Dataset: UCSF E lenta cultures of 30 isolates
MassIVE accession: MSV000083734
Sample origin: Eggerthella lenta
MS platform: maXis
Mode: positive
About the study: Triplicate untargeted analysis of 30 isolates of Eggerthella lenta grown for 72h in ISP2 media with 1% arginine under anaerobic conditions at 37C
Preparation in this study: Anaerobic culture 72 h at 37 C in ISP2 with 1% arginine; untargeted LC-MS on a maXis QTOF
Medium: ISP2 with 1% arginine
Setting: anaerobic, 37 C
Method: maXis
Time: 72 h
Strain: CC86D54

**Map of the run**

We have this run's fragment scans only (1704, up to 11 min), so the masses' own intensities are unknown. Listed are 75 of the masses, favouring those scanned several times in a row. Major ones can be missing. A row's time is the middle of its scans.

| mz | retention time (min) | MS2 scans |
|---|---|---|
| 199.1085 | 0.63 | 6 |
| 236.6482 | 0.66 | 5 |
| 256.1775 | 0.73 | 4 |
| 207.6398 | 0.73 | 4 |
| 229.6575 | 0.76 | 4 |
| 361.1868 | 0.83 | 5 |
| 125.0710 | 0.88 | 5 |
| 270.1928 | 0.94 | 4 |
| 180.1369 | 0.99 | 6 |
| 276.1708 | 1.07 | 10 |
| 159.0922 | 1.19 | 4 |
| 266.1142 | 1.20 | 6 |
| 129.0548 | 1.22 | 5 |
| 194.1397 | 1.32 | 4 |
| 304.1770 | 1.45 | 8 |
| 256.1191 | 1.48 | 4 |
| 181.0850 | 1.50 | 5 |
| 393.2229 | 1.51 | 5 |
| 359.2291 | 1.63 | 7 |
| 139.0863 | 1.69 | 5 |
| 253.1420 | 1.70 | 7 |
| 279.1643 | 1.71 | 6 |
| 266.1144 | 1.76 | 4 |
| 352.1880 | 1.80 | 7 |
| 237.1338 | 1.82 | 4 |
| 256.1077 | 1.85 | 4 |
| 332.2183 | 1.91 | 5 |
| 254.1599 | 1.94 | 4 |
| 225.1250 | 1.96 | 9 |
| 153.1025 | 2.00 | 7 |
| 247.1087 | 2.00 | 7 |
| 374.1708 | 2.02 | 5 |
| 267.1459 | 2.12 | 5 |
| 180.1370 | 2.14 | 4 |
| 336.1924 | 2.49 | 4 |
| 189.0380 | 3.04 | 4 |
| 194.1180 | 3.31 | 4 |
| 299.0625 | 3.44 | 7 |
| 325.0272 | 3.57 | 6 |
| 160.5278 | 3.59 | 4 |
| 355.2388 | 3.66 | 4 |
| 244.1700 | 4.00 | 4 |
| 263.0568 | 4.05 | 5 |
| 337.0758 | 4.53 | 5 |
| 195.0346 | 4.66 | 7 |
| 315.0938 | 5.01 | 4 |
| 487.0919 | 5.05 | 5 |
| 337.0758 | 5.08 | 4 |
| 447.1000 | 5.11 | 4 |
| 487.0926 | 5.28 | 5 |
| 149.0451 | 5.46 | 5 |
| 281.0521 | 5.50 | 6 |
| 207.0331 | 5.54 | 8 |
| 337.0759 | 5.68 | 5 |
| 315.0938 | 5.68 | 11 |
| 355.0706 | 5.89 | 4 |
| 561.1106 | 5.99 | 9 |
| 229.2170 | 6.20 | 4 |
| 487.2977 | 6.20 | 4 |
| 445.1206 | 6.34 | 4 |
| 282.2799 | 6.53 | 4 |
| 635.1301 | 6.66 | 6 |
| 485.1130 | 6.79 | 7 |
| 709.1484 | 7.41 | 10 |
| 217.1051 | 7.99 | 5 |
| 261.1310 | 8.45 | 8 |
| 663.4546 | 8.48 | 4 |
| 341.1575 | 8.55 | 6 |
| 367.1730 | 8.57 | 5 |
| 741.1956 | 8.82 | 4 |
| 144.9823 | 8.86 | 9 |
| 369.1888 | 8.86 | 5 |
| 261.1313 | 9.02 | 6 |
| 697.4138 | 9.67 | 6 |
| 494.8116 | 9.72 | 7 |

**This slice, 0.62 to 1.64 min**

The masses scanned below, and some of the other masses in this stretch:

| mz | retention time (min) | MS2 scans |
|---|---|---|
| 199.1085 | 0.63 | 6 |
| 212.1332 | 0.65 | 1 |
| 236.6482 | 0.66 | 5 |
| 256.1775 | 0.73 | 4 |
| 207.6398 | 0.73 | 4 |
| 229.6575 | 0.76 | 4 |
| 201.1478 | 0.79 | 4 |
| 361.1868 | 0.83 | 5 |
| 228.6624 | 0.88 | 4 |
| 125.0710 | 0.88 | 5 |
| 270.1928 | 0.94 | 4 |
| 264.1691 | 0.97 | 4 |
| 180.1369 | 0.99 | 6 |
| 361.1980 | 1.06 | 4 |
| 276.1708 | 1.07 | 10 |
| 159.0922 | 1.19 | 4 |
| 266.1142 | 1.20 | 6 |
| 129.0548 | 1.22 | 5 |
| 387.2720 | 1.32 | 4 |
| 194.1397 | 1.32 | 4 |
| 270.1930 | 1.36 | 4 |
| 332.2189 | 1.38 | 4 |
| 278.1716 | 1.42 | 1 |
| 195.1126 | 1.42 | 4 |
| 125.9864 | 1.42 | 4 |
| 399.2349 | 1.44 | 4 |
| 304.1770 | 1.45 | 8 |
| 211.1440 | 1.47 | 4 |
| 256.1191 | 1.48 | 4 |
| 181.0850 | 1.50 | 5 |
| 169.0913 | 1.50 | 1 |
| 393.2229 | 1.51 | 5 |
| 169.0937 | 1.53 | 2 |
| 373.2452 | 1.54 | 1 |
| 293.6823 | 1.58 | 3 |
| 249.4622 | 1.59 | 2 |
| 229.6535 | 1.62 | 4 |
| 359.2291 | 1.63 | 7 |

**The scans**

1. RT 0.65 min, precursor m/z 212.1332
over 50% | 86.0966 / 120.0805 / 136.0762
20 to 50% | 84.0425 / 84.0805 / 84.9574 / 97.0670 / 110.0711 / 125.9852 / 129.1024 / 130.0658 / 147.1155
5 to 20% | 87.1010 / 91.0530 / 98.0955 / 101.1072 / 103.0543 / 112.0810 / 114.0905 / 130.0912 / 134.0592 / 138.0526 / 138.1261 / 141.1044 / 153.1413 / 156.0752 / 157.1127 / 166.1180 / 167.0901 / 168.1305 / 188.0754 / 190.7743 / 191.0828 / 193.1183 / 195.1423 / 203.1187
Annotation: Unknown.

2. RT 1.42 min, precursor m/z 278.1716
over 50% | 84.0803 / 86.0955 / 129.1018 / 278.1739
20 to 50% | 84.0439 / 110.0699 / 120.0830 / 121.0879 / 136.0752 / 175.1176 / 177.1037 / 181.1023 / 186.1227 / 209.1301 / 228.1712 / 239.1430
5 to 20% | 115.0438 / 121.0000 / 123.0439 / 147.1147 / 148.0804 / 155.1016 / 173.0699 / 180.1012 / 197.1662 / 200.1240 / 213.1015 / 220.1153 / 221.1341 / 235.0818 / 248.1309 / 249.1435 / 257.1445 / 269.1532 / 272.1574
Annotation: Mass differences fit C6H6 to 200.1240. Fragments with one fitting formula: 84.0803 C5H10N+, 84.0439 C4H6NO+. Commonly read as 84.0803 (lysine or pipecolate immonium), 84.0439 (glutamate or glutamine fragment), though other structures fit.

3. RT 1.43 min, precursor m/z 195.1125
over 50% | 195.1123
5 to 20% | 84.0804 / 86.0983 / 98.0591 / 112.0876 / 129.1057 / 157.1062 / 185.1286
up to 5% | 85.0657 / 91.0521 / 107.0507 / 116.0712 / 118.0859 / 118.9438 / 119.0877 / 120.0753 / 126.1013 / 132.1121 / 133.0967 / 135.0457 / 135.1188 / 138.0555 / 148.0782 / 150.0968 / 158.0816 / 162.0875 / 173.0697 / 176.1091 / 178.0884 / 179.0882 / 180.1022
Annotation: Ion formula probably C10H15N2O2+. A better scan would help confirm this.

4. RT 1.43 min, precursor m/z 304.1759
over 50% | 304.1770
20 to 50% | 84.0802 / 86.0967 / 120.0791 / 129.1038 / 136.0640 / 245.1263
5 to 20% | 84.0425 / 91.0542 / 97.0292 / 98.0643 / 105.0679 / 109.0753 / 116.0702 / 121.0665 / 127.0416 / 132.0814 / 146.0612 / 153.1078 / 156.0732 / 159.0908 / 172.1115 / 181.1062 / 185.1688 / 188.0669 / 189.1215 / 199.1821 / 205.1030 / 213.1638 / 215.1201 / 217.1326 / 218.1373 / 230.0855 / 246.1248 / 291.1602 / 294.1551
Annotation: Tentatively N=C(N)NCCCC1NC(=O)C(Cc2ccccc2)NC1=O or a related isomer (C15H21N5O2, [M+H]+). A better scan would help confirm this. Confidence 0.53.
Peaks: 84.0802 C5H10N+; 86.0967 C5H12N+; 91.0542 C7H7+; 97.0292 C5H5O2+; 109.0753 C6H9N2+; 116.0702 C5H10NO2+; 127.0416 C9H5N+•; 132.0814 C9H10N+; 136.0640 C7H8N2O+•; 146.0612 C9H8NO+; 172.1115 C12H14N+; 245.1263 C12H15N5O+•; 246.1248 C13H16N3O2+ (loss of C2H6N2); 304.1770 C15H22N5O2+ (precursor)

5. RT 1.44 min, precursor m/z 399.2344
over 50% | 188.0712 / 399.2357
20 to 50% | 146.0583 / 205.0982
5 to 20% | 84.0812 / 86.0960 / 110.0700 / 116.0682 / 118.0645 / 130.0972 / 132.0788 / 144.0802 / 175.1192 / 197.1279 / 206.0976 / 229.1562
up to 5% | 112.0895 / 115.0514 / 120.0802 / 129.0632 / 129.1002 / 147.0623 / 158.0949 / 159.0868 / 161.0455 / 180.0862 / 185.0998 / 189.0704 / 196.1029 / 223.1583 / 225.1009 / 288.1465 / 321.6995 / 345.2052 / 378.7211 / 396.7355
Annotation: Tentatively Pyroglutamylisoleucylarginine, CCC(C)C(NC(=O)C1CCC(=O)N1)C(=O)NC(CCCN=C(N)N)C(=O)O or a related isomer (C17H30N6O5, [M+H]+). Confidence 0.65.
Peaks: 84.0812 C5H10N+; 86.0960 C5H12N+; 115.0514 C4H7N2O2+; 118.0645 C8H8N+; 120.0802 C8H10N+; 130.0972 C5H12N3O+; 144.0802 C10H10N+; 175.1192 C6H15N4O2+; 180.0862 C6H14NO5+; 188.0712 C11H10NO2+; 197.1279 C10H17N2O2+; 205.0982 C11H13N2O2+; 229.1562 C11H21N2O3+; 288.1465 C14H18N5O2+; 345.2052 C17H25N6O2+ (loss of 3 H2O); 399.2357 C17H31N6O5+ (precursor)

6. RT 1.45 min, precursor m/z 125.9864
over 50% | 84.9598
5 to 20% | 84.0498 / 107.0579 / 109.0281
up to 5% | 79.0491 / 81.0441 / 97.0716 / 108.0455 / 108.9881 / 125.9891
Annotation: Reads as inorganic or metal-containing ion. Confidence 0.80.

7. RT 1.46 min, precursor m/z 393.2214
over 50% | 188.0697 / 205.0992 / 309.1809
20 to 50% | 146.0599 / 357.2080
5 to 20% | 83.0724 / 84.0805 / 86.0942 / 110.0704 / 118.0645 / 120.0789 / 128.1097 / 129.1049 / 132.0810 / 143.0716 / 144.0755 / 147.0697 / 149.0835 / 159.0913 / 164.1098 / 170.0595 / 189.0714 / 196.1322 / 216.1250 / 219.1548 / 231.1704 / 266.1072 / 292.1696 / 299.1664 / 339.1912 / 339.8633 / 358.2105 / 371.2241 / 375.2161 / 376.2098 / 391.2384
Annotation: Ion formula probably C17H33N2O8+. A better scan would help confirm this. Confidence 0.72.
Peaks: 84.0805 C5H10N+; 118.0645 C8H8N+; 132.0810 C9H10N+; 143.0716 C7H11O3+; 146.0599 C9H8NO+; 159.0913 C10H11N2+; 170.0595 C11H8NO+; 188.0697 C11H10NO2+; 231.1704 C11H23N2O3+; 309.1809 C16H25N2O4+; 339.1912 C17H27N2O5+ (loss of 3 H2O)

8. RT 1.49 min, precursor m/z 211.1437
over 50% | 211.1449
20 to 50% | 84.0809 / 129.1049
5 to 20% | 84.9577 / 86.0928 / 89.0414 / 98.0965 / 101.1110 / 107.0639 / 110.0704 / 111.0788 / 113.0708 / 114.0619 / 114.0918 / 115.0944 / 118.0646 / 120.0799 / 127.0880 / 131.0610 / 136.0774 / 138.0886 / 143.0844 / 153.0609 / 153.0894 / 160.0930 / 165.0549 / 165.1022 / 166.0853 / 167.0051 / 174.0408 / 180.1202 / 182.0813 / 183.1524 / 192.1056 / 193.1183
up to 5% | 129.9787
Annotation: Composition C11H19N2O2+; not identified further. A better scan would help confirm this.

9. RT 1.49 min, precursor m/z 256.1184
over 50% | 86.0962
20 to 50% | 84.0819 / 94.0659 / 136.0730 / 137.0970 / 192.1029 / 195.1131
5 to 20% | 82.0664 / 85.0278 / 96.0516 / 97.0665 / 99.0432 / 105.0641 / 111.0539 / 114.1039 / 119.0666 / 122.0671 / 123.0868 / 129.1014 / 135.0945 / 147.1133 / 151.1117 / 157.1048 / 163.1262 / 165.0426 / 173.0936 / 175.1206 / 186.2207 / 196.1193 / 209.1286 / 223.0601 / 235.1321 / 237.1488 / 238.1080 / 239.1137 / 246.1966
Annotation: Ion formula probably C12H18NO5+. Confidence 0.60.
Peaks: 84.0819 C5H10N+; 85.0278 C4H5O2+; 86.0962 C5H12N+; 94.0659 C6H8N+; 137.0970 C9H13O+; 151.1117 C10H15O+; 192.1029 C11H14NO2+ (loss of CH2O2 + H2O); 238.1080 C12H16NO4+ (loss of H2O)

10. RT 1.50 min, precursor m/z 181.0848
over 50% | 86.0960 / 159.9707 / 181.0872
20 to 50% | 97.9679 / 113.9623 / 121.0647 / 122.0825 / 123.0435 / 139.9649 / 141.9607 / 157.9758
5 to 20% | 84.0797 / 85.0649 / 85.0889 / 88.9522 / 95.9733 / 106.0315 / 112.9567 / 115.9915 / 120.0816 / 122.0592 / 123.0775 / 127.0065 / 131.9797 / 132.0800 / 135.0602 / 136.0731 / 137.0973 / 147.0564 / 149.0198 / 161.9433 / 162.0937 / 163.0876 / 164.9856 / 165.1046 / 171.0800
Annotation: Reads as inorganic or metal-containing ion. A better scan would help confirm this. Confidence 0.78.

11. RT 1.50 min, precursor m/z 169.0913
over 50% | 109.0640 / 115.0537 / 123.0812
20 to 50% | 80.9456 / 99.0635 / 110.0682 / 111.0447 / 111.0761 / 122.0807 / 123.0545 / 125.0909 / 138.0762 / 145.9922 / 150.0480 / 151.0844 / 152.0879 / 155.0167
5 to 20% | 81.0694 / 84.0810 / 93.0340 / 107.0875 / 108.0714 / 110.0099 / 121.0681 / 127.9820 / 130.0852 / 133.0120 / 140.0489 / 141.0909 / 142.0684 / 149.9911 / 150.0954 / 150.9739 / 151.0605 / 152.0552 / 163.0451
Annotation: No confident match or formula.

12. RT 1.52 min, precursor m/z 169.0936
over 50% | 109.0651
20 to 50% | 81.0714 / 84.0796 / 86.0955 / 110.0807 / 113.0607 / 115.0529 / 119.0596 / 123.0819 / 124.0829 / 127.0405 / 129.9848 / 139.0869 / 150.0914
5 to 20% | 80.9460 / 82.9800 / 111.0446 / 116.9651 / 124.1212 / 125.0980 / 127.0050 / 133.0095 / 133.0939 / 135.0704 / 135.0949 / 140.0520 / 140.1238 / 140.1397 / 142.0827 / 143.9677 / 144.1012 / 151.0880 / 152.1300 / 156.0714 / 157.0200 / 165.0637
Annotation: Mass differences fit HCN to 142.0827.

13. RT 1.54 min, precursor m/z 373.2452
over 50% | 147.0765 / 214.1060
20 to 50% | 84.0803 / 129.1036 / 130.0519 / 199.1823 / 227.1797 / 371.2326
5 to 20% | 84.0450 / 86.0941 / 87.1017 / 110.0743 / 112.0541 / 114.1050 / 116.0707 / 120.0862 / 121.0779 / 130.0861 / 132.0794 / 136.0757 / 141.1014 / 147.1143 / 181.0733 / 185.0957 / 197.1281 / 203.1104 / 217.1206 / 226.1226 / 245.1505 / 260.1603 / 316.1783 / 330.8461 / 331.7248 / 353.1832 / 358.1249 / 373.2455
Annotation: Ion formula probably C17H33N4O5+. A better scan would help confirm this. Confidence 0.82.
Chance of each structure for C17H32N4O5 [M+H]+: Ile-Ile-Gln, CCC(C)C(N)C(=O)NC(C(=O)NC(CCC(N)=O)C(=O)O)C(C)CC: 0.15; Leu-Leu-Gln, CC(C)CC(N)C(=O)NC(CC(C)C)C(=O)NC(CCC(N)=O)C(=O)O: 0.06; Ile-Leu-Gln, CCC(C)C(N)C(=O)NC(CC(C)C)C(=O)NC(CCC(N)=O)C(=O)O: 0.06; Leu-Ile-Gln, CCC(C)C(NC(=O)C(N)CC(C)C)C(=O)NC(CCC(N)=O)C(=O)O: 0.05; something else: 0.68
Peaks: 84.0450 C4H6NO+; 84.0803 C5H10N+; 116.0707 C5H10NO2+; 130.0519 C8H6N2+•; 130.0861 C6H12NO2+; 136.0757 C8H10NO+; 147.0765 C5H11N2O3+; 185.0957 C13H13O+; 197.1281 C10H17N2O2+; 214.1060 C8H14N4O3+•; 226.1226 C15H16NO+; 245.1505 C11H21N2O4+; 260.1603 C11H22N3O4+; 373.2455 C17H33N4O5+ (precursor)

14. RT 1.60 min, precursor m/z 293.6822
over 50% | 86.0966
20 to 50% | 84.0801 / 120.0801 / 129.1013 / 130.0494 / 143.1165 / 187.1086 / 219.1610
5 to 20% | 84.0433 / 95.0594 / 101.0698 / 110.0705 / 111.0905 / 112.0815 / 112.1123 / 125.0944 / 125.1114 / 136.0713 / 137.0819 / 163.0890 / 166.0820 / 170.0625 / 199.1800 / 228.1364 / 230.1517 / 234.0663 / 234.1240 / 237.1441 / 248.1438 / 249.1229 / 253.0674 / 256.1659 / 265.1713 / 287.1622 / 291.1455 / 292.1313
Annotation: Fragments with one fitting formula: 86.0966 C5H12N+, 84.0801 C5H10N+. Commonly read as 86.0966 (leucine or isoleucine immonium), 84.0801 (lysine or pipecolate immonium), though other structures fit.

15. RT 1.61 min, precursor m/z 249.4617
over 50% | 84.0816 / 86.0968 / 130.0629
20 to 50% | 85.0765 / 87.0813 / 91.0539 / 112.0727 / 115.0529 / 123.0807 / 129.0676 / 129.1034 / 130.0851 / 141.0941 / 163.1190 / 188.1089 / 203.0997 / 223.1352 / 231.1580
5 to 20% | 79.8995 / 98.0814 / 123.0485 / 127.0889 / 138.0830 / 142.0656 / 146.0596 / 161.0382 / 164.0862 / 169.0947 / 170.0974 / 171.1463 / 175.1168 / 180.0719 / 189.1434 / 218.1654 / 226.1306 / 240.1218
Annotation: No annotation.

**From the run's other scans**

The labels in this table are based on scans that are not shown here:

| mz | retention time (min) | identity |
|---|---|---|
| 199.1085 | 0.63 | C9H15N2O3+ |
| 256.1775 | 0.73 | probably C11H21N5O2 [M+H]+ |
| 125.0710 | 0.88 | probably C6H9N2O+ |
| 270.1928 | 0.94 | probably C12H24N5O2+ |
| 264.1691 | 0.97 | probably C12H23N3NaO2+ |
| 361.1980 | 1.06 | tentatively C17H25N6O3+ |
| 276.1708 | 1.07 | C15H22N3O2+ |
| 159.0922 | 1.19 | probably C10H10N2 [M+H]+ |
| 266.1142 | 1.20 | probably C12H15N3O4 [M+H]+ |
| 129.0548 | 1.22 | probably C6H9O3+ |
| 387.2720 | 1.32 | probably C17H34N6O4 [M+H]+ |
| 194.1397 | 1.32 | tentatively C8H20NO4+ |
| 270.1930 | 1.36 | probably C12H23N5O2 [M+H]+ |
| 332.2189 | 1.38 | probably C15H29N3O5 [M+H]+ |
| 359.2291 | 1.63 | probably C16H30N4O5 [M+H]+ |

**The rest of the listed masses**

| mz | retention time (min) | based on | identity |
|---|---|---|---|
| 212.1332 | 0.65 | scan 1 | unlabelled |
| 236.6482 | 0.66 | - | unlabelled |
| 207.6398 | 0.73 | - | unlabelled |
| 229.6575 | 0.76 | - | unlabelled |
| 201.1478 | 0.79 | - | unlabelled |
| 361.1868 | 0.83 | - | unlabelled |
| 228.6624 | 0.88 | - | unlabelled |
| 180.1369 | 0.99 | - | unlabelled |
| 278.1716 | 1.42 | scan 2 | unlabelled |
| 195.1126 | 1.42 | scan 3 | tentatively C10H15N2O2+ |
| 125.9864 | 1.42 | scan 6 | probably an inorganic or metal-containing ion |
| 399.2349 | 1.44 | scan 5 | tentatively Pyroglutamylisoleucylarginine or an isomer, C17H30N6O5 [M+H]+ |
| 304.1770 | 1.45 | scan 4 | tentatively N=C(N)NCCCC1NC(=O)C(Cc2ccccc2)NC1=O or an isomer, C15H21N5O2 [M+H]+ |
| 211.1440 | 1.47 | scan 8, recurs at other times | probably C11H19N2O2+ (perhaps background, or a peak's tail) |
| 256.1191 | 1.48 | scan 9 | tentatively C12H18NO5+ |
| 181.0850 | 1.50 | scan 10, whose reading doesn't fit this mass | unlabelled |
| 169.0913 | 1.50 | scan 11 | unlabelled |
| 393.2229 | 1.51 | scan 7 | tentatively C17H33N2O8+ |
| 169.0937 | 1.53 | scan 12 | unlabelled |
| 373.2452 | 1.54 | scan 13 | tentatively C17H33N4O5+ |
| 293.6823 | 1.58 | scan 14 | unlabelled |
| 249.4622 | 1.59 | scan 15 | unlabelled |
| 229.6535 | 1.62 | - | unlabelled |